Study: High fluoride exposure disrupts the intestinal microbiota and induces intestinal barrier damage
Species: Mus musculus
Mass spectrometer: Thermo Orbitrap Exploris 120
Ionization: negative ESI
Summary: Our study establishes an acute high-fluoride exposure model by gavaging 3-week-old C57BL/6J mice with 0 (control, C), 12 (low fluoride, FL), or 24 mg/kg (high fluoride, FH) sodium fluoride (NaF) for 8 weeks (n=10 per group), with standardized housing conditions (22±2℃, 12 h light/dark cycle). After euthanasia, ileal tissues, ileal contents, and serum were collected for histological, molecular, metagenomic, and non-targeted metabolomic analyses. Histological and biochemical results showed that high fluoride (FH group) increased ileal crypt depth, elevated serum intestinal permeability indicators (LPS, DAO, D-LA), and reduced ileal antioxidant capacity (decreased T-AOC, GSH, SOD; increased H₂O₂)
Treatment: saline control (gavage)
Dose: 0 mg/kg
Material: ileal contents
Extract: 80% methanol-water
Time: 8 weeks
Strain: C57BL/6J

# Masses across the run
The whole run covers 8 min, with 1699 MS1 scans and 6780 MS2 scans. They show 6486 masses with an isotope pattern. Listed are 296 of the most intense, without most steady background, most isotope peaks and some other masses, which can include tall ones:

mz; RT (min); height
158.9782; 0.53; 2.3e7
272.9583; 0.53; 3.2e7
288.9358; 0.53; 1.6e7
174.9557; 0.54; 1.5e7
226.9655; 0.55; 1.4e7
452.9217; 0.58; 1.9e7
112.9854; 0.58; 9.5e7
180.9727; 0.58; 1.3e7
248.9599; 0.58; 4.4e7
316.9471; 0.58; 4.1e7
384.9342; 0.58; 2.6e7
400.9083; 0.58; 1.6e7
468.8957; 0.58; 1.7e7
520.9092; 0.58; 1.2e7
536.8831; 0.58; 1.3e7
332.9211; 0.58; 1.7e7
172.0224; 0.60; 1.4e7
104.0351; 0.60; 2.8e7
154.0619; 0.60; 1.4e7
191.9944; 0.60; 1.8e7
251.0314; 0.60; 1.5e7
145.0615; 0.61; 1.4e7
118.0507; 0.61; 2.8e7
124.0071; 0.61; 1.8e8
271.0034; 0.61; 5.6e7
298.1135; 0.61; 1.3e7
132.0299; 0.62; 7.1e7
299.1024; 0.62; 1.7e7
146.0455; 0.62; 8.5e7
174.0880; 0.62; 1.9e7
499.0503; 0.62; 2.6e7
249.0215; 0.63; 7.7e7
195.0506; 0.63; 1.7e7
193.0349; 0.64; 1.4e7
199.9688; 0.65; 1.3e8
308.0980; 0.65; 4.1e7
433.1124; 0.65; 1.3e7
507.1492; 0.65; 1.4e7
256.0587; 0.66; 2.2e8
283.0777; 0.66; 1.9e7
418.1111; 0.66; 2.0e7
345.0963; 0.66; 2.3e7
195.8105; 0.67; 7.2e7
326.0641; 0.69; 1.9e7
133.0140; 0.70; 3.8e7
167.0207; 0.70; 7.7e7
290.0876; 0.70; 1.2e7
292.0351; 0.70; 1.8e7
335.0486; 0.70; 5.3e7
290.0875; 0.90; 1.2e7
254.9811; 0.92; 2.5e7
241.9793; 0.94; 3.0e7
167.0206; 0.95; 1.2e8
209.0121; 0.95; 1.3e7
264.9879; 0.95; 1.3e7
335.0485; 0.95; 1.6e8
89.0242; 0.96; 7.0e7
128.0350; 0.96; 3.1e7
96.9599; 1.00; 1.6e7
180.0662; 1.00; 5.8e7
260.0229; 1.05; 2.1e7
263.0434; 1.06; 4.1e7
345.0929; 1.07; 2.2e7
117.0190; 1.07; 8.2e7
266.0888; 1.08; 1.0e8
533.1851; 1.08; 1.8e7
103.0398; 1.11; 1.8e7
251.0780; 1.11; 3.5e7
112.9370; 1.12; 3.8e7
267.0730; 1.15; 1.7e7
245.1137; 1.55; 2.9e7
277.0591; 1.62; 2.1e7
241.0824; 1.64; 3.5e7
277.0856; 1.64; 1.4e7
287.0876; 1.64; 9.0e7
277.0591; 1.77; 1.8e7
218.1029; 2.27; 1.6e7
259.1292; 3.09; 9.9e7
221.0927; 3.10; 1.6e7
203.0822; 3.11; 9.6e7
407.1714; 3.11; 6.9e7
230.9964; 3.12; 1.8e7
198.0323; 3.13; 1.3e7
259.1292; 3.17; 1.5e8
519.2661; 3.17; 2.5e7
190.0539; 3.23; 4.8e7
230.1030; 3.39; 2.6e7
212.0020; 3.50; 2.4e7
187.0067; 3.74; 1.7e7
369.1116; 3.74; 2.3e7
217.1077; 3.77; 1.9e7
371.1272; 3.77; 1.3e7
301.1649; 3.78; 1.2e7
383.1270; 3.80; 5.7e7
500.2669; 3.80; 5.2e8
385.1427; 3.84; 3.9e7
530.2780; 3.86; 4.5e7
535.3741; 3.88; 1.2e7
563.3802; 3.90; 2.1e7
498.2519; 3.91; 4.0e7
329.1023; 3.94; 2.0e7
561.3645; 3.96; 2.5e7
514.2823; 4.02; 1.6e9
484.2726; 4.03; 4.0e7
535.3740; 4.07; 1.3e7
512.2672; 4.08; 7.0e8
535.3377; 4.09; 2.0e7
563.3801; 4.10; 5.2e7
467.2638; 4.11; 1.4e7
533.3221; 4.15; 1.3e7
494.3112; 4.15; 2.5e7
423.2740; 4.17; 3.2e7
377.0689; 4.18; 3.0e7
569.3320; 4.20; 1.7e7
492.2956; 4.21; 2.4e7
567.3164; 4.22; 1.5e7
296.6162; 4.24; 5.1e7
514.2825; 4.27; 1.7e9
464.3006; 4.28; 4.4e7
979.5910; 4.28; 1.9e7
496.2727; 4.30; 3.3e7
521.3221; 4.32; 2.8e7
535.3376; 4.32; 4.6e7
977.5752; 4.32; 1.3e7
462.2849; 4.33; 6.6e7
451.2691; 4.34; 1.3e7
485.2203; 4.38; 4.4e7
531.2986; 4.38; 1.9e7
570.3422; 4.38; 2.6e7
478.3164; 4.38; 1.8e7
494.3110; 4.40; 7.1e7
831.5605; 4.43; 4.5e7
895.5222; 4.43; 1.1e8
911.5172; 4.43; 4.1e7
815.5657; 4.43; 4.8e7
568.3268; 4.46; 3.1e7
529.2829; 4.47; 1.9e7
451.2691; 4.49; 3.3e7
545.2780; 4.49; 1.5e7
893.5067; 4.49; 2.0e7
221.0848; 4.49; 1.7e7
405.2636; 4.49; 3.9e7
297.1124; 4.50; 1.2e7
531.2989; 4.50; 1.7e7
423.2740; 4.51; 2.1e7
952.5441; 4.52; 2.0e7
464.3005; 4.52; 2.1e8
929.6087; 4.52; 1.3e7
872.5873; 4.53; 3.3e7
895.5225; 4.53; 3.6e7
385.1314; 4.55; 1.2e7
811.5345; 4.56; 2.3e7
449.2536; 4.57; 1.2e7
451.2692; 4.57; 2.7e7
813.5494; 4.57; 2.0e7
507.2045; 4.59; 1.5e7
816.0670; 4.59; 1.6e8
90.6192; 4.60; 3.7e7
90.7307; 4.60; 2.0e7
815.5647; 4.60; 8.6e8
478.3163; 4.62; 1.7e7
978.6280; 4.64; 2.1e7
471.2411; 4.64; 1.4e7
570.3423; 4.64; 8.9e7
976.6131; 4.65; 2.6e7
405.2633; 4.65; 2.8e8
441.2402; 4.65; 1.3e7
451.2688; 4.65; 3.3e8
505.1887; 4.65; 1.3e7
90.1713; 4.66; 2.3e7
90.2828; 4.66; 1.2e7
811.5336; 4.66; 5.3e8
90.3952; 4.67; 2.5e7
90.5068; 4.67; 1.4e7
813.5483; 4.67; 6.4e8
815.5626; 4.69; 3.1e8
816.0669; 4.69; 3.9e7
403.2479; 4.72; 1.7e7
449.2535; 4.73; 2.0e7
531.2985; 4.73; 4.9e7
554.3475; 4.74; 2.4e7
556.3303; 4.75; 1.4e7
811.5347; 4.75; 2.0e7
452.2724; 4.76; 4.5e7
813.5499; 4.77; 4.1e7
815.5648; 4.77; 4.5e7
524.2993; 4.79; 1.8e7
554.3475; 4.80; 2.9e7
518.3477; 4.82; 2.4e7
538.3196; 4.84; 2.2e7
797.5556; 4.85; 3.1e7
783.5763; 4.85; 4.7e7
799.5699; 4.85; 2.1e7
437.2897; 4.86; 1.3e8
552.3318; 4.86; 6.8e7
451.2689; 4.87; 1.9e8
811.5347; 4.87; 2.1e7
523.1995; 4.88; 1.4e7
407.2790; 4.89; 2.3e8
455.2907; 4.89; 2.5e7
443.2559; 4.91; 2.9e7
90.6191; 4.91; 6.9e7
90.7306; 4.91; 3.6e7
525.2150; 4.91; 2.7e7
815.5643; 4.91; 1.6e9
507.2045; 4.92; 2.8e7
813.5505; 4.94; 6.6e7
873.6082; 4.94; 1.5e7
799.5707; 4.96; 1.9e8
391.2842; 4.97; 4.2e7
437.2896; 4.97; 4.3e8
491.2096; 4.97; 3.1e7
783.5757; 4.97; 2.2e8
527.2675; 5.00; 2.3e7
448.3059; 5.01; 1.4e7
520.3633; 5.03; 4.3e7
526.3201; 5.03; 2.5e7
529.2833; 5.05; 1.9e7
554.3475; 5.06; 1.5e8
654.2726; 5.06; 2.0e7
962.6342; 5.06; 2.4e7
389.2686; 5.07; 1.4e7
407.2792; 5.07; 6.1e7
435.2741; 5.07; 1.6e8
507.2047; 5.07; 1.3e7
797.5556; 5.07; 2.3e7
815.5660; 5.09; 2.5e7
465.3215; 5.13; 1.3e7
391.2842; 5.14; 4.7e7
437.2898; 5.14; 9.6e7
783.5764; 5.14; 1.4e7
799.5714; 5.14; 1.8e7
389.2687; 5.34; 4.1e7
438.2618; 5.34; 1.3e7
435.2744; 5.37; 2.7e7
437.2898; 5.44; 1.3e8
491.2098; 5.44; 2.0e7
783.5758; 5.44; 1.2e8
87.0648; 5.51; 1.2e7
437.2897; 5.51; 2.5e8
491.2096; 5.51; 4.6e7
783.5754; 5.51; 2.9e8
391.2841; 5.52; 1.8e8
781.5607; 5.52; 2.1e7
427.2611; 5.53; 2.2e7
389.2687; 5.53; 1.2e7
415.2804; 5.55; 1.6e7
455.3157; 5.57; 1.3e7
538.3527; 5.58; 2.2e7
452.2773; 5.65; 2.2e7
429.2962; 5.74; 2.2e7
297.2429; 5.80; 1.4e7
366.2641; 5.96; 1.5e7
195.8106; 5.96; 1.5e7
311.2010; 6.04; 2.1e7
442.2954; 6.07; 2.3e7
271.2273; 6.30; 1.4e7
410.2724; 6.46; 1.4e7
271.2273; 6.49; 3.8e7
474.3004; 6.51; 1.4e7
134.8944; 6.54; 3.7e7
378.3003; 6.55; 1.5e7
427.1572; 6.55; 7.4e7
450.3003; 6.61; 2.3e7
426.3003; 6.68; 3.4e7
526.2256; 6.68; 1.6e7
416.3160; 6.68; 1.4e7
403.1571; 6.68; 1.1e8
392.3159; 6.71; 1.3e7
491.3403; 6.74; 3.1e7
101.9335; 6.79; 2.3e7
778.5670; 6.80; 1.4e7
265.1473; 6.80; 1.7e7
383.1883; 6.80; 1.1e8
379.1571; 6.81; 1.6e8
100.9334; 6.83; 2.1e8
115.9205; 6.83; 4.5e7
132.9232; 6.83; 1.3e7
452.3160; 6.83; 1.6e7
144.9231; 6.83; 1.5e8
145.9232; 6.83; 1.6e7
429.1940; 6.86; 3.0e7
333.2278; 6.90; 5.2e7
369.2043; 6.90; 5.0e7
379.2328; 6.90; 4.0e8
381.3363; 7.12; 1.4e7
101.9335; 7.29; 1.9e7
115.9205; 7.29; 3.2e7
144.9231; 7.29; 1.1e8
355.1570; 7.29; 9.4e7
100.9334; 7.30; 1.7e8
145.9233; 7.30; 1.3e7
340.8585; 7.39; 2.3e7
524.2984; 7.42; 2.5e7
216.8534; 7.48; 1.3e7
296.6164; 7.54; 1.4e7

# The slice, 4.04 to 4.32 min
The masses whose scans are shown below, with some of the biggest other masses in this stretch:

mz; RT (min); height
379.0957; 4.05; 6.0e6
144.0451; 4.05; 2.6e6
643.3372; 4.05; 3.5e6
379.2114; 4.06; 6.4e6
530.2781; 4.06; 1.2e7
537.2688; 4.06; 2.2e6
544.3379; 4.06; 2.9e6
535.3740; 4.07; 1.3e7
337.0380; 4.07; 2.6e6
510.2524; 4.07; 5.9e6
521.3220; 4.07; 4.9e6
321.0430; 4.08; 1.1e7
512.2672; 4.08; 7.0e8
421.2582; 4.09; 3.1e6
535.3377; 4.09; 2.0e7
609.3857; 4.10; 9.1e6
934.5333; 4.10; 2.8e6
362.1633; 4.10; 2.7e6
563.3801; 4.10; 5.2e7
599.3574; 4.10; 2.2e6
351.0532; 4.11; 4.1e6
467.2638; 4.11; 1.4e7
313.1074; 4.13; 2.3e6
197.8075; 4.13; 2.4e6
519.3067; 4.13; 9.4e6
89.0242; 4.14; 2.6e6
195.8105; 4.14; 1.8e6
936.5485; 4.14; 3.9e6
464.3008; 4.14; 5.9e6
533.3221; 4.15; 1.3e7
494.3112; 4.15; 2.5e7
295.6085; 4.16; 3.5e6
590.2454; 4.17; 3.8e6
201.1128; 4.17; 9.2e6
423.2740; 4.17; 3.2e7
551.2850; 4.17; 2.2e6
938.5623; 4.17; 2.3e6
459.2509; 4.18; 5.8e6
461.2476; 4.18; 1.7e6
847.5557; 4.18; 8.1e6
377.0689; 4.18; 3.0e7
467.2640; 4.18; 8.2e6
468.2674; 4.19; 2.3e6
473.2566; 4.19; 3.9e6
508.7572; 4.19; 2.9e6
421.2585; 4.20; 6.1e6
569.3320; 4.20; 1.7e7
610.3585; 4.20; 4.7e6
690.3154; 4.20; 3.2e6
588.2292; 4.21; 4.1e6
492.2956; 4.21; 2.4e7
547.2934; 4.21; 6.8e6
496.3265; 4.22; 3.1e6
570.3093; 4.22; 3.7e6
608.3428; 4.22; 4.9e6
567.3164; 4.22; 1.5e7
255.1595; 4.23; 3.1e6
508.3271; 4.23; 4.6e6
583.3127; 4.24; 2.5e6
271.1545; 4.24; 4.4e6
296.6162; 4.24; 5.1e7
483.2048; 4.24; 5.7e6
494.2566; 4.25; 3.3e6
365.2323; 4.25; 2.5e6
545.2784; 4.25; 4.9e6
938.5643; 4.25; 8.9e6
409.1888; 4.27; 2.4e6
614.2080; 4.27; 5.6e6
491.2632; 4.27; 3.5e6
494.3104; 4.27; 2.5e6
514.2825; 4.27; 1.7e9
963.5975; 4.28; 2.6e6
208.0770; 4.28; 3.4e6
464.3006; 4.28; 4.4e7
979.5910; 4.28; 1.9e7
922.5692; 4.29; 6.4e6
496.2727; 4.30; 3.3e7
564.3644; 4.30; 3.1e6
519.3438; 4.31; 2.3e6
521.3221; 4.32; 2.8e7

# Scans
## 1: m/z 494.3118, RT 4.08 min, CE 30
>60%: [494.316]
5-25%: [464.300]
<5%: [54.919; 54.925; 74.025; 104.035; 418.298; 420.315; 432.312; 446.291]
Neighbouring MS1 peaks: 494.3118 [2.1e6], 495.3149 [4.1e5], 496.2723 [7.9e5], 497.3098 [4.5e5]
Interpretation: Precursor loses CH2O to 464.300. Ranked ion formulas (unconfirmed): C27H44NO7-, score 0.78. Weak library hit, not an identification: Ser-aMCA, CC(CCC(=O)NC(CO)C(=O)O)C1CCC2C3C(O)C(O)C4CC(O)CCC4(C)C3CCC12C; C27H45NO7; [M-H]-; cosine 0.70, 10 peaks.

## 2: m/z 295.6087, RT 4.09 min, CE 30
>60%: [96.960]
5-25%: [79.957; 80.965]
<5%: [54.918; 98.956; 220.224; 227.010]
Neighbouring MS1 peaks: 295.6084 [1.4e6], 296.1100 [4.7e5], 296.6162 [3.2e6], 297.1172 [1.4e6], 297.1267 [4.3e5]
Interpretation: Likely inorganic or metal-containing ion. Confidence 0.80.

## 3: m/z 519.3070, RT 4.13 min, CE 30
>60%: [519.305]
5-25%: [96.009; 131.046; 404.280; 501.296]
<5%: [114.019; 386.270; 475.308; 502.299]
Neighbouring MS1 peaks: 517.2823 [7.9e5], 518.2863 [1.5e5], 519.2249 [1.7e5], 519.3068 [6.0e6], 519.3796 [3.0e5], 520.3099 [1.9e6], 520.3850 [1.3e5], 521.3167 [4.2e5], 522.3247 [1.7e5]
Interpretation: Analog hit: Asn-UDCA | CC(CCC(=O)NC(CC(N)=O)C(=O)O)C1CCC2C3C(O)CC4CC(O)CCC4(C)C3CCC12C | [M-H]- | delta +13.9793 | +O -H2. Ion C28H43N2O7-, neutral C28H44N2O7. The scaffold is a hypothesis.

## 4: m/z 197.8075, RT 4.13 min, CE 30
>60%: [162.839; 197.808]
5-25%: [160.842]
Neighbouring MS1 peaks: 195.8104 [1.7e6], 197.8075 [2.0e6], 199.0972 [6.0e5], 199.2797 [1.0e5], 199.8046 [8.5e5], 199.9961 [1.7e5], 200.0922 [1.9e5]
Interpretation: Likely inorganic or metal-containing ion. Confidence 0.65.

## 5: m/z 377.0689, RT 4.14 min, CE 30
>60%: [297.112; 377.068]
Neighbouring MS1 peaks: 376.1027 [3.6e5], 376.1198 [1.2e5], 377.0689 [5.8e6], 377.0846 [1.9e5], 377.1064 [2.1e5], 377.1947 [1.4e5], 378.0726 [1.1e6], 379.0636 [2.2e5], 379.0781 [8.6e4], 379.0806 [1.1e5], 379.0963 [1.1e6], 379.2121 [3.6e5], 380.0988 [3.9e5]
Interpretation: Precursor loses SO3 to 297.112. C18H17O7S-; most likely C18H18O7S as [M-H]-. No structure assigned. Confidence 0.89.

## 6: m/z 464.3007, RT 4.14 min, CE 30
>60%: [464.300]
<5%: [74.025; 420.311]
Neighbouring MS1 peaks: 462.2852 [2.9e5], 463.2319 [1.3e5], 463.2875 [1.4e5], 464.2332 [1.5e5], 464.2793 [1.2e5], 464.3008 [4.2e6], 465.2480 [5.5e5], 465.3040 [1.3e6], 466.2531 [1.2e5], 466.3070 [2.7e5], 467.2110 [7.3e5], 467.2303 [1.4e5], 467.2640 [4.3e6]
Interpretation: [M-H]- of C26H43NO6: glycocholic acid, CC(CCC(=O)NCC(=O)O)C1CCC2C3C(O)CC4CC(O)CCC4(C)C3CC(O)C12C, or an isomer much like it. Confidence 0.95. Likely class: Steroids and steroid derivatives.
Ranked candidates for C26H43NO6 [M-H]-:
- glycocholic acid, CC(CCC(=O)NCC(=O)O)C1CCC2C3C(O)CC4CC(O)CCC4(C)C3CC(O)C12C (36%)
- glycohyocholic acid, CC(CCC(=O)NCC(=O)O)C1CCC2C3C(O)C(O)C4CC(O)CCC4(C)C3CCC12C (17%)
- CC(CCC(=O)NCC(=O)O)C1CCC2C3CC(O)C4CC(O)CCC4(C)C3CC(O)C12C (11%)
- CC(CCC(=O)NCC(=O)O)C1CCC2C3(O)CCC4CC(O)CCC4(C)C3CC(O)C12C (9%)
- something else (27%)

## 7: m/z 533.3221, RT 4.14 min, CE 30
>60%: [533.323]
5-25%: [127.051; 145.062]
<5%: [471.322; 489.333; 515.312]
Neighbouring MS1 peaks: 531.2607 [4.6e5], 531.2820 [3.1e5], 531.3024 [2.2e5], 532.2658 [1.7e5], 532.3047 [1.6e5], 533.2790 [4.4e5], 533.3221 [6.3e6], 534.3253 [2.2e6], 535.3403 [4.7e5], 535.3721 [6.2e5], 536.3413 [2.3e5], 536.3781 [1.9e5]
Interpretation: Ion formula C29H45N2O7-; adduct and structure open. Confidence 1.00.

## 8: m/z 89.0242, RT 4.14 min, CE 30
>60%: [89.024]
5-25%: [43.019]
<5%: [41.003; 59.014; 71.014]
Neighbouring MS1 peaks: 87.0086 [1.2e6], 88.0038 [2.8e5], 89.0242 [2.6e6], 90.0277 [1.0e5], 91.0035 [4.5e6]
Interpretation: Peaks explained: 59.014 C2H3O2-, 43.019 C2H3O-. Ion formula C3H5O3-; adduct and structure open. Confidence 1.00.

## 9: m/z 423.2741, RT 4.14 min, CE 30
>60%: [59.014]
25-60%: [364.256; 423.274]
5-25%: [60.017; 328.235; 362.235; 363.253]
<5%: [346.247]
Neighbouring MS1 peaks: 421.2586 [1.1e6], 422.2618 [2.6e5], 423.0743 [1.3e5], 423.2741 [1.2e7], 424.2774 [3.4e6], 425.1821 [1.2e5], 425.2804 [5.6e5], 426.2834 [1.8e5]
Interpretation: Precursor loses C2H4O2 to 363.253. Ion formula probably C24H39O6-. Possibly formed in the source. Confidence 0.78.

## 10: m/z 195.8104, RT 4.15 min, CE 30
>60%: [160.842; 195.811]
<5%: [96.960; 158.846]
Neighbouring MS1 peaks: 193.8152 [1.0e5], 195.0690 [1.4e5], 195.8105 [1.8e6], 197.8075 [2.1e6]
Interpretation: Likely inorganic or metal-containing ion. This scan alone may not settle the call. Confidence 0.77.

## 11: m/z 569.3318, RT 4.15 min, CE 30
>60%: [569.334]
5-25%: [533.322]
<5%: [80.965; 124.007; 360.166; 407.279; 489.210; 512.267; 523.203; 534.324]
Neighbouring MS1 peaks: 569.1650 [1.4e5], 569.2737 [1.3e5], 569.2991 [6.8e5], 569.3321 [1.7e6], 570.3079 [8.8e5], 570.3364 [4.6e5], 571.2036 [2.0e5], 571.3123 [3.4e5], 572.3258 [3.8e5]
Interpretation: Ion formula probably C30H49O10-. This scan alone may not settle the call.

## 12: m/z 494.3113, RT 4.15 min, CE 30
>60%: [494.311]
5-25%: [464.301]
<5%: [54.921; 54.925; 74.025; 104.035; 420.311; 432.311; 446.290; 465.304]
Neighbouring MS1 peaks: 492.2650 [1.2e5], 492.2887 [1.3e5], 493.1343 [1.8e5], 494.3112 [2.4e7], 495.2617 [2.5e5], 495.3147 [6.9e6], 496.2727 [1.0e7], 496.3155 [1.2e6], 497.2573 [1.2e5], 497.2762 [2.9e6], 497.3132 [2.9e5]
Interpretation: Assigned ions: 464.301 C26H42NO6-, 446.290 C26H40NO5-, 432.311 C26H42NO4-, 104.035 C3H6NO3-. Ion formula C27H44NO7-; adduct and structure open. Confidence 1.00.

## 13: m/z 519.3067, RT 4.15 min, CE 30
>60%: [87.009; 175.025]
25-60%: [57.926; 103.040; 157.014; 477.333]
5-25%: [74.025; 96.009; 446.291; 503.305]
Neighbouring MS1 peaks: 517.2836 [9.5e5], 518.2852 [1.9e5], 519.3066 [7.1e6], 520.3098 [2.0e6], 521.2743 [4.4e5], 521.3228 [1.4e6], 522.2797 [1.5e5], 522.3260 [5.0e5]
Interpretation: C28H43N2O7-; most likely C28H44N2O7 as [M-H]-. No structure assigned. This scan alone may not settle the call. Confidence 0.89.
Ranked candidates for C28H44N2O7 [M-H]-:
- CC(CCC(=O)NC(CC(N)=O)C(=O)O)C1CCC2C3C(O)CC4CC(O)CCC4(C)C3CC(=O)C12C (in silico) (7%)
- CC(CCC(=O)NC(CC(N)=O)C(=O)O)C1CCC2C3C(=O)C(O)C4CC(O)CCC4(C)C3CCC12C (in silico) (7%)
- something else (86%)

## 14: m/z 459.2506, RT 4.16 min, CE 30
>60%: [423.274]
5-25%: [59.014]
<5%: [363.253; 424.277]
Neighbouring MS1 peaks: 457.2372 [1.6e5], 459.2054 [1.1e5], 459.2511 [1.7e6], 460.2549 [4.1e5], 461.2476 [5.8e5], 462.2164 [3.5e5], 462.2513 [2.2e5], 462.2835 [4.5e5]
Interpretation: Elutes with scan 9, and together they fit one molecule, C24H40O6, as [M-H]- there and [M+Cl]- here. So this ion is probably C24H40ClO6-.

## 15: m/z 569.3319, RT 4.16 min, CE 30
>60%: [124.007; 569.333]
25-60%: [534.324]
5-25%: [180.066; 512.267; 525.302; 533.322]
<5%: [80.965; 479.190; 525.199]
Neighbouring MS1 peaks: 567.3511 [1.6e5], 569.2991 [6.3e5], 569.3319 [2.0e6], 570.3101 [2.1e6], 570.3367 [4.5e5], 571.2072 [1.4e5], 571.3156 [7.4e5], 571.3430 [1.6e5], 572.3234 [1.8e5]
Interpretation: Ion formula probably C30H49O10-. This scan alone may not settle the call.

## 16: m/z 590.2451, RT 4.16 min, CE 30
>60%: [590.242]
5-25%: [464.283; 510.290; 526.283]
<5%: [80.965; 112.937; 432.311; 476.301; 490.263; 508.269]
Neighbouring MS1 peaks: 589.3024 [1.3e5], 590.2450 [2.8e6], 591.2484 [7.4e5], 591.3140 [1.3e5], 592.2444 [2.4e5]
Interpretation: C27H44NO9S2-; most likely C27H45NO9S2 as [M-H]-. No structure assigned. Confidence 0.93.
Ranked candidates for C27H45NO9S2 [M-H]-:
- CC(CCC(=O)O)C1CCC2C3C(O)CC4CC(NC(CSS(=O)(=O)O)C(=O)O)CCC4(C)C3CC(O)C12C (in silico) (9%)
- CC(CCC(=O)NC(CSS(=O)(=O)O)C(=O)O)C1CCC2C3C(O)CC4CC(O)CCC4(C)C3CC(O)C12C (in silico) (4%)
- something else (87%)

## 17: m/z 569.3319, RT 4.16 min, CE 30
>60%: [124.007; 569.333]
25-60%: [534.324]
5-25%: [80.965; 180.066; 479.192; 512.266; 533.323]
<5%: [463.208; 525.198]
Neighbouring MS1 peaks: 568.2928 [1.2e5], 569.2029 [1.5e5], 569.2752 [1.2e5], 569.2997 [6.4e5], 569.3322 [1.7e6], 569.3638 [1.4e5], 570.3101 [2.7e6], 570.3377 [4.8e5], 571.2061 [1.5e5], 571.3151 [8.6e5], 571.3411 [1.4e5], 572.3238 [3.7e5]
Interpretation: Ion formula probably C30H49O10-. This scan alone may not settle the call.

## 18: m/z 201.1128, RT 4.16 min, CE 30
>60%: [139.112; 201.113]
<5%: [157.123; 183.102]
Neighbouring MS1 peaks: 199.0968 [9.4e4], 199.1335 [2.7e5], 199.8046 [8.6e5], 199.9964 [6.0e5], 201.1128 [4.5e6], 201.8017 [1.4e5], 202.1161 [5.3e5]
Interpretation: C10H17O4-; most likely C10H18O4 as [M-H]-. No structure assigned. Confidence 1.00.

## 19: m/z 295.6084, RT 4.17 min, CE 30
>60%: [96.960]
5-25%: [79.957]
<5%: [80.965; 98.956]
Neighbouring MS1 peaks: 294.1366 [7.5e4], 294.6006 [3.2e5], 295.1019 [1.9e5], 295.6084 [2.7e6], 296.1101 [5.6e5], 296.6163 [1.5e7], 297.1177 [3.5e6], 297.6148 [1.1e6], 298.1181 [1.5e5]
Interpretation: Likely inorganic or metal-containing ion. Confidence 0.80.

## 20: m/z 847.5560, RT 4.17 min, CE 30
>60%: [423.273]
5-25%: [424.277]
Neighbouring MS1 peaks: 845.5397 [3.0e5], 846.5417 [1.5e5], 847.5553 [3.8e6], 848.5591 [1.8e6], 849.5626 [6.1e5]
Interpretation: Elutes with scan 14, and together they fit one molecule, C24H40O6, as [M+Cl]- there and [2M-H]- here. The ion is then C48H79O12-.

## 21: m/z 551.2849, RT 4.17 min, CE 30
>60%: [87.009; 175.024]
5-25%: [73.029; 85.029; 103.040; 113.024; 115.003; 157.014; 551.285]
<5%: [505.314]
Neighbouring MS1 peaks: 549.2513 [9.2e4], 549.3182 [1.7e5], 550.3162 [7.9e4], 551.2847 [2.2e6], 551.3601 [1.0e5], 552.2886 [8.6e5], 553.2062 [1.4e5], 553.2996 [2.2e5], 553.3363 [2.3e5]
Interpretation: Ion formula probably C29H43O10-. Confidence 0.58.

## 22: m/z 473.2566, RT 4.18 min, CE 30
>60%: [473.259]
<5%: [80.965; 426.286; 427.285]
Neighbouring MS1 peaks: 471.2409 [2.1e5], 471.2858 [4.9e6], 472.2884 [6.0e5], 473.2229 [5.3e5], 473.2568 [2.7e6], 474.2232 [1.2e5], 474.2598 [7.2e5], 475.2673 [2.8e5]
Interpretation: Ion formula probably C24H41O7S-. This scan alone may not settle the call.

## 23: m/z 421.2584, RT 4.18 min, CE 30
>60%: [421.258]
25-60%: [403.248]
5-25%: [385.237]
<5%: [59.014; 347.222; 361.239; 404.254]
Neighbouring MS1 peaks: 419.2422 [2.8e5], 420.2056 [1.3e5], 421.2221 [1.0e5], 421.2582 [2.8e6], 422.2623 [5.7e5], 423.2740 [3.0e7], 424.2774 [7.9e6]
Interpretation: Ion formula C24H37O6-; adduct and structure open. Confidence 0.99.

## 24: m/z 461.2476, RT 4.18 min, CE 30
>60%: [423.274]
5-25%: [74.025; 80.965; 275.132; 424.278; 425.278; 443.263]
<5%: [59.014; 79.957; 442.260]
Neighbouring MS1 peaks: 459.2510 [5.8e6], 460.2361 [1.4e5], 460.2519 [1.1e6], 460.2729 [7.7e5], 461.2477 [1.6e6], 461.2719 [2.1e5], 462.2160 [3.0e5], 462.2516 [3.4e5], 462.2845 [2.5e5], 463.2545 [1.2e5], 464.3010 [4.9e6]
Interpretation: C24H40ClO6-; most likely C24H40O6 as [M+Cl]-. No structure assigned. Confidence 0.82. Likely class: Steroids and steroid derivatives. The selected precursor is its M+2 isotope peak.

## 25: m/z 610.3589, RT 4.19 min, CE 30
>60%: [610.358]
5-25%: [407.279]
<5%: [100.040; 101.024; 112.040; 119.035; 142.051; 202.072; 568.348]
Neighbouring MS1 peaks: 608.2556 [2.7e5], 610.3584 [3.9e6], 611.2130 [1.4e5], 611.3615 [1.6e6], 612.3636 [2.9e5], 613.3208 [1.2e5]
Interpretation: Fragment formulas: 407.279 C24H39O5-, 202.072 C8H12NO5-, 142.051 C6H8NO3-, 119.035 C4H7O4-, 101.024 C4H5O3-, 100.040 C4H6NO2-. Ion formula C32H52NO10-; adduct and structure open. Confidence 1.00.

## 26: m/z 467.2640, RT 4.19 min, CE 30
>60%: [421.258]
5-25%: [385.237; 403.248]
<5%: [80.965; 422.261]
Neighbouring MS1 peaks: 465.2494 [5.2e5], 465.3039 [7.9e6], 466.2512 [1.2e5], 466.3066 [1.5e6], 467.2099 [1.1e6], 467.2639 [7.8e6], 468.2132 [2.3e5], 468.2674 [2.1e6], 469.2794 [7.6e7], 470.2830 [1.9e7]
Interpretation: Ion formula C25H39O8-; adduct and structure open. Confidence 1.00. Likely class: Steroids and steroid derivatives.

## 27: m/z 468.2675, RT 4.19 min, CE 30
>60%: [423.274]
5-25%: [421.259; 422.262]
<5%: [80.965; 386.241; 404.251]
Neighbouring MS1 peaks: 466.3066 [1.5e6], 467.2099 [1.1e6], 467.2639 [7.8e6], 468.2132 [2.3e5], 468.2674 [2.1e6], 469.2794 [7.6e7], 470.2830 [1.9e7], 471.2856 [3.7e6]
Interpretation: Precursor loses CH2O2 to 422.262. Ion formula C25H39O8-; adduct and structure open. Confidence 0.98. Likely class: Steroids and steroid derivatives. The selected precursor is its M+1 isotope peak.

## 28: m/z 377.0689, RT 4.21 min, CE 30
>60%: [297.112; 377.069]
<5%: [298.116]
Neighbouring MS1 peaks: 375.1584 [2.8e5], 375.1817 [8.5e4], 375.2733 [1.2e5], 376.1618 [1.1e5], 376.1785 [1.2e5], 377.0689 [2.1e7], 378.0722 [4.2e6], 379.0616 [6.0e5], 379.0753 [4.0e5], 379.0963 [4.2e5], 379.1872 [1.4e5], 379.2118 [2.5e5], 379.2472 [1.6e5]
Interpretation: C18H17O7S-; most likely C18H18O7S as [M-H]-. No structure assigned. Confidence 0.96.

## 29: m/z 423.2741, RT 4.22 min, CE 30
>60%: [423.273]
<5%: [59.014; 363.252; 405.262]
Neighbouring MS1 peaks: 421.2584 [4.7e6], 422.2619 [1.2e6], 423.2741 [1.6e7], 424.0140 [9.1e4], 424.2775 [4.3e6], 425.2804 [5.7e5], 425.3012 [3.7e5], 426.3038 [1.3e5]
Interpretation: Appears at about the same time as scan 14, and the two masses fit one molecule, C24H40O6, as [M+Cl]- there and [M-H]- here. That would make the ion C24H39O6-.

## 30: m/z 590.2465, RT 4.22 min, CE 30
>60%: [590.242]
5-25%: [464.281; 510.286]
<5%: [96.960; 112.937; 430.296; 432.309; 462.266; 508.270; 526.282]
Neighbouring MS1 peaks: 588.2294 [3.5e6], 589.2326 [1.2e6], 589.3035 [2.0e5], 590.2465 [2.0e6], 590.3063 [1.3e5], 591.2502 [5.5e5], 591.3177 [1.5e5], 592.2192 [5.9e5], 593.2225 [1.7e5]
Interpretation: Peaks explained: 526.282 C27H44NO7S-, 430.296 C26H40NO4-, 112.937 HO3S2-, 96.960 HO4S-. C27H44NO9S2-; most likely C27H45NO9S2 as [M-H]-. No structure assigned.

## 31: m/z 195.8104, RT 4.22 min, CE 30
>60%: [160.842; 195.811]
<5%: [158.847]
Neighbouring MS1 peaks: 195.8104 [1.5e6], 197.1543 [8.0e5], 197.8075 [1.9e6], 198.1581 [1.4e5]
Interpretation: Likely inorganic or metal-containing ion. This scan alone may not settle the call. Confidence 0.77.

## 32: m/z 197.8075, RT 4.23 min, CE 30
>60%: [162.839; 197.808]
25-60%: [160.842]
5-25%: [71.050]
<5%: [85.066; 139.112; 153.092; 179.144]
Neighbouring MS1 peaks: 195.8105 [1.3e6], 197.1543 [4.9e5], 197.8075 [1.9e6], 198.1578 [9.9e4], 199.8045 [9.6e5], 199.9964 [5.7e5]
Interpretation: Likely inorganic or metal-containing ion. This scan alone may not settle the call. Confidence 0.78.

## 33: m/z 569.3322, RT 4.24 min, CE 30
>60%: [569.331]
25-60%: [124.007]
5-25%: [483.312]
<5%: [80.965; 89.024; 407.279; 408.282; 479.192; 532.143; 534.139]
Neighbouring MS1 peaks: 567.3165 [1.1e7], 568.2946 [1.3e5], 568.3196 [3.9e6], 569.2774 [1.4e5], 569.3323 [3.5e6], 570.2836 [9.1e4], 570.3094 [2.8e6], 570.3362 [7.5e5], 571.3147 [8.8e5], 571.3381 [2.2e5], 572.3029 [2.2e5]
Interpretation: Precursor loses C6H10O5 to 407.279. Ion formula probably C30H49O10-. This scan alone may not settle the call.

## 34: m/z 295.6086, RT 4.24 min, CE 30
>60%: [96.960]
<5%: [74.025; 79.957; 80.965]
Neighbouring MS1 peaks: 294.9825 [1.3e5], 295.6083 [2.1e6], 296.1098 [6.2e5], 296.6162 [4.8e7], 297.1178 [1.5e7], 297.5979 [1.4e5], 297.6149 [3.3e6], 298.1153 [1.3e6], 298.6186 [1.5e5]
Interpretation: Likely inorganic or metal-containing ion. Confidence 0.80.

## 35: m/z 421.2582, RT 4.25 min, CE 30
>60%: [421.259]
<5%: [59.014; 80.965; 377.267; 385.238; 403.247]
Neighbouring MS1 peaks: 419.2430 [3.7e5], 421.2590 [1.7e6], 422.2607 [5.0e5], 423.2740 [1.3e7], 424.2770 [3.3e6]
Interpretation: Elutes with scan 26, whose fragments include this mass, so it may be a piece broken off in the ion source. Without that clue: Ion formula C24H37O6-; adduct and structure open. Confidence 0.99.

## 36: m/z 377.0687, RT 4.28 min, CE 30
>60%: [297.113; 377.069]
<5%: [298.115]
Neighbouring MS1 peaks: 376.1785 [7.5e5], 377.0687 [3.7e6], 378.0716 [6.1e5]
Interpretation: Precursor loses SO3 to 297.113. C18H17O7S-; most likely C18H18O7S as [M-H]-. No structure assigned. Confidence 0.89.

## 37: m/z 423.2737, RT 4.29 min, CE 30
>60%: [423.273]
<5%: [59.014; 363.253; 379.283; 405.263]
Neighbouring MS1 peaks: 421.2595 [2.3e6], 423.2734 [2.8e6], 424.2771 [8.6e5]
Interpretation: Comes out with scan 14, and together they fit one molecule, C24H40O6, as [M+Cl]- there and [M-H]- here. That would make the ion C24H39O6-.

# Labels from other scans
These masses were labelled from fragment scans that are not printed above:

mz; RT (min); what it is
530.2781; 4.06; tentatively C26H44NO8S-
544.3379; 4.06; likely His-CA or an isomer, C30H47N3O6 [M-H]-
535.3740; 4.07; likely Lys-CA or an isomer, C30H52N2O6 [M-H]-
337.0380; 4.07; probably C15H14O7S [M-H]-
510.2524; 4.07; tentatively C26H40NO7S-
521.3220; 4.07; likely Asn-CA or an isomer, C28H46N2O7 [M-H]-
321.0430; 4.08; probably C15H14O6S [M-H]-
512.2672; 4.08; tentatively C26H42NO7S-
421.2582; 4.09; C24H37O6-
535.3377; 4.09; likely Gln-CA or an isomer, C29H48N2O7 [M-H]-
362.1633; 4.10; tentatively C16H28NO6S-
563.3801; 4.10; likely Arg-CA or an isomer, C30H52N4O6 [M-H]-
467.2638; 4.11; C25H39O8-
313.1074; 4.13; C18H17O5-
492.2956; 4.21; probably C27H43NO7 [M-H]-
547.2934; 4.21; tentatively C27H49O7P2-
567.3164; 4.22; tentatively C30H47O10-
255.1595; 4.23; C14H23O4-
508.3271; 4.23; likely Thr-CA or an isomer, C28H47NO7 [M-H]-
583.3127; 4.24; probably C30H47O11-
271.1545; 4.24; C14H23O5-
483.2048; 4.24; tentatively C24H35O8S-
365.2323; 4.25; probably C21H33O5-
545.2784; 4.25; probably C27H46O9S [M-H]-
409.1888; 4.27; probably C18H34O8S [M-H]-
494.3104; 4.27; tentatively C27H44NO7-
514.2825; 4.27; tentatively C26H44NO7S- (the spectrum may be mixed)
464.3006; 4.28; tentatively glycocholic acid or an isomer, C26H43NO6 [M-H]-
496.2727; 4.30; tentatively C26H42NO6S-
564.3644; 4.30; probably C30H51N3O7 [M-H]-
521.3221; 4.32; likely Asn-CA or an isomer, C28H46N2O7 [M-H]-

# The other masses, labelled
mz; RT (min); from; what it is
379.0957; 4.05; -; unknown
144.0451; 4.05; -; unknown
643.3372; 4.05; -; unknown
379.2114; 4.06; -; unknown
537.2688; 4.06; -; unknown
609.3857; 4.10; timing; probably [M+HCOO]- of the molecule that gives 563.3801 (likely Arg-CA or an isomer)
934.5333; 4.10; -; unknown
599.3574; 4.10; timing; probably [M+Cl]- of the molecule that gives 563.3801 (likely Arg-CA or an isomer)
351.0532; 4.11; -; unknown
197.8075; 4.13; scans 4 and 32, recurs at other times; probably an inorganic or metal-containing ion (perhaps background, or a peak's tail)
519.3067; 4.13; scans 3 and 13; probably C28H44N2O7 [M-H]-
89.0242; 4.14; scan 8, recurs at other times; C3H5O3- (perhaps background, or a peak's tail)
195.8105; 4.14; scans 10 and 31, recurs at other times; probably an inorganic or metal-containing ion (perhaps background, or a peak's tail)
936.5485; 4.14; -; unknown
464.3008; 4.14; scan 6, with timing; glycocholic acid or an isomer, C26H43NO6 [M-H]-, though it may just be an in-source fragment of the molecule that gives 494.3112 (C27H44NO7-)
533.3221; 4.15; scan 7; C29H45N2O7-
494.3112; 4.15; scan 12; C27H44NO7-
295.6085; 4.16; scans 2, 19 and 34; probably an inorganic or metal-containing ion
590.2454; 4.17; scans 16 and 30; probably C27H45NO9S2 [M-H]-
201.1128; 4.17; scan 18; probably C10H18O4 [M-H]-
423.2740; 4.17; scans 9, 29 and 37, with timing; probably [M-H]- of the molecule that gives 459.2509 (C24H40O6)
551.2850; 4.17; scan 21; tentatively C29H43O10-
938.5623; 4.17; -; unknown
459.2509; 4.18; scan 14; probably C24H40O6 [M+Cl]-
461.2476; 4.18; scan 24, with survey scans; probably an isotope peak of 459.2509
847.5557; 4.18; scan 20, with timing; probably [2M-H]- of the molecule that gives 459.2509 (C24H40O6)
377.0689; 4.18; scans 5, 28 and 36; probably C18H18O7S [M-H]-
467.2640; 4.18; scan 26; C25H39O8-
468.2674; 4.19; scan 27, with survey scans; probably an isotope peak of 467.2640
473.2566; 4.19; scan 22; tentatively C24H41O7S-
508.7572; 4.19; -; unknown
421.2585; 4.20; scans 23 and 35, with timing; C24H37O6-, probably an in-source fragment of the molecule that gives 467.2640 (C25H39O8-)
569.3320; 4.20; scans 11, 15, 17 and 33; tentatively C30H49O10-
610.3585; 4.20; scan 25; C32H52NO10-
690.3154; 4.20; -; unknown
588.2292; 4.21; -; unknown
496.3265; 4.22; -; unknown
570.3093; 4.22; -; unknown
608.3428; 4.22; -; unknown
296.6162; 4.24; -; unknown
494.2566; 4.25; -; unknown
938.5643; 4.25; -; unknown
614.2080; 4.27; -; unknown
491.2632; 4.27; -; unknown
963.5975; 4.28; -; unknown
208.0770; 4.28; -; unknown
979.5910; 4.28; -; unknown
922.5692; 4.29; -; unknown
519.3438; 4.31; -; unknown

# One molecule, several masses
- At 4.10 min, 3 masses probably come from one molecule, likely Arg-CA or an isomer (C30H52N4O6): 563.3801 [M-H]-, 609.3857 [M+HCOO]- and 599.3574 [M+Cl]-.
- At 4.18 min, 3 masses probably come from one molecule, C24H40O6: 459.2509 [M+Cl]-, 423.2740 [M-H]- and 847.5557 [2M-H]-.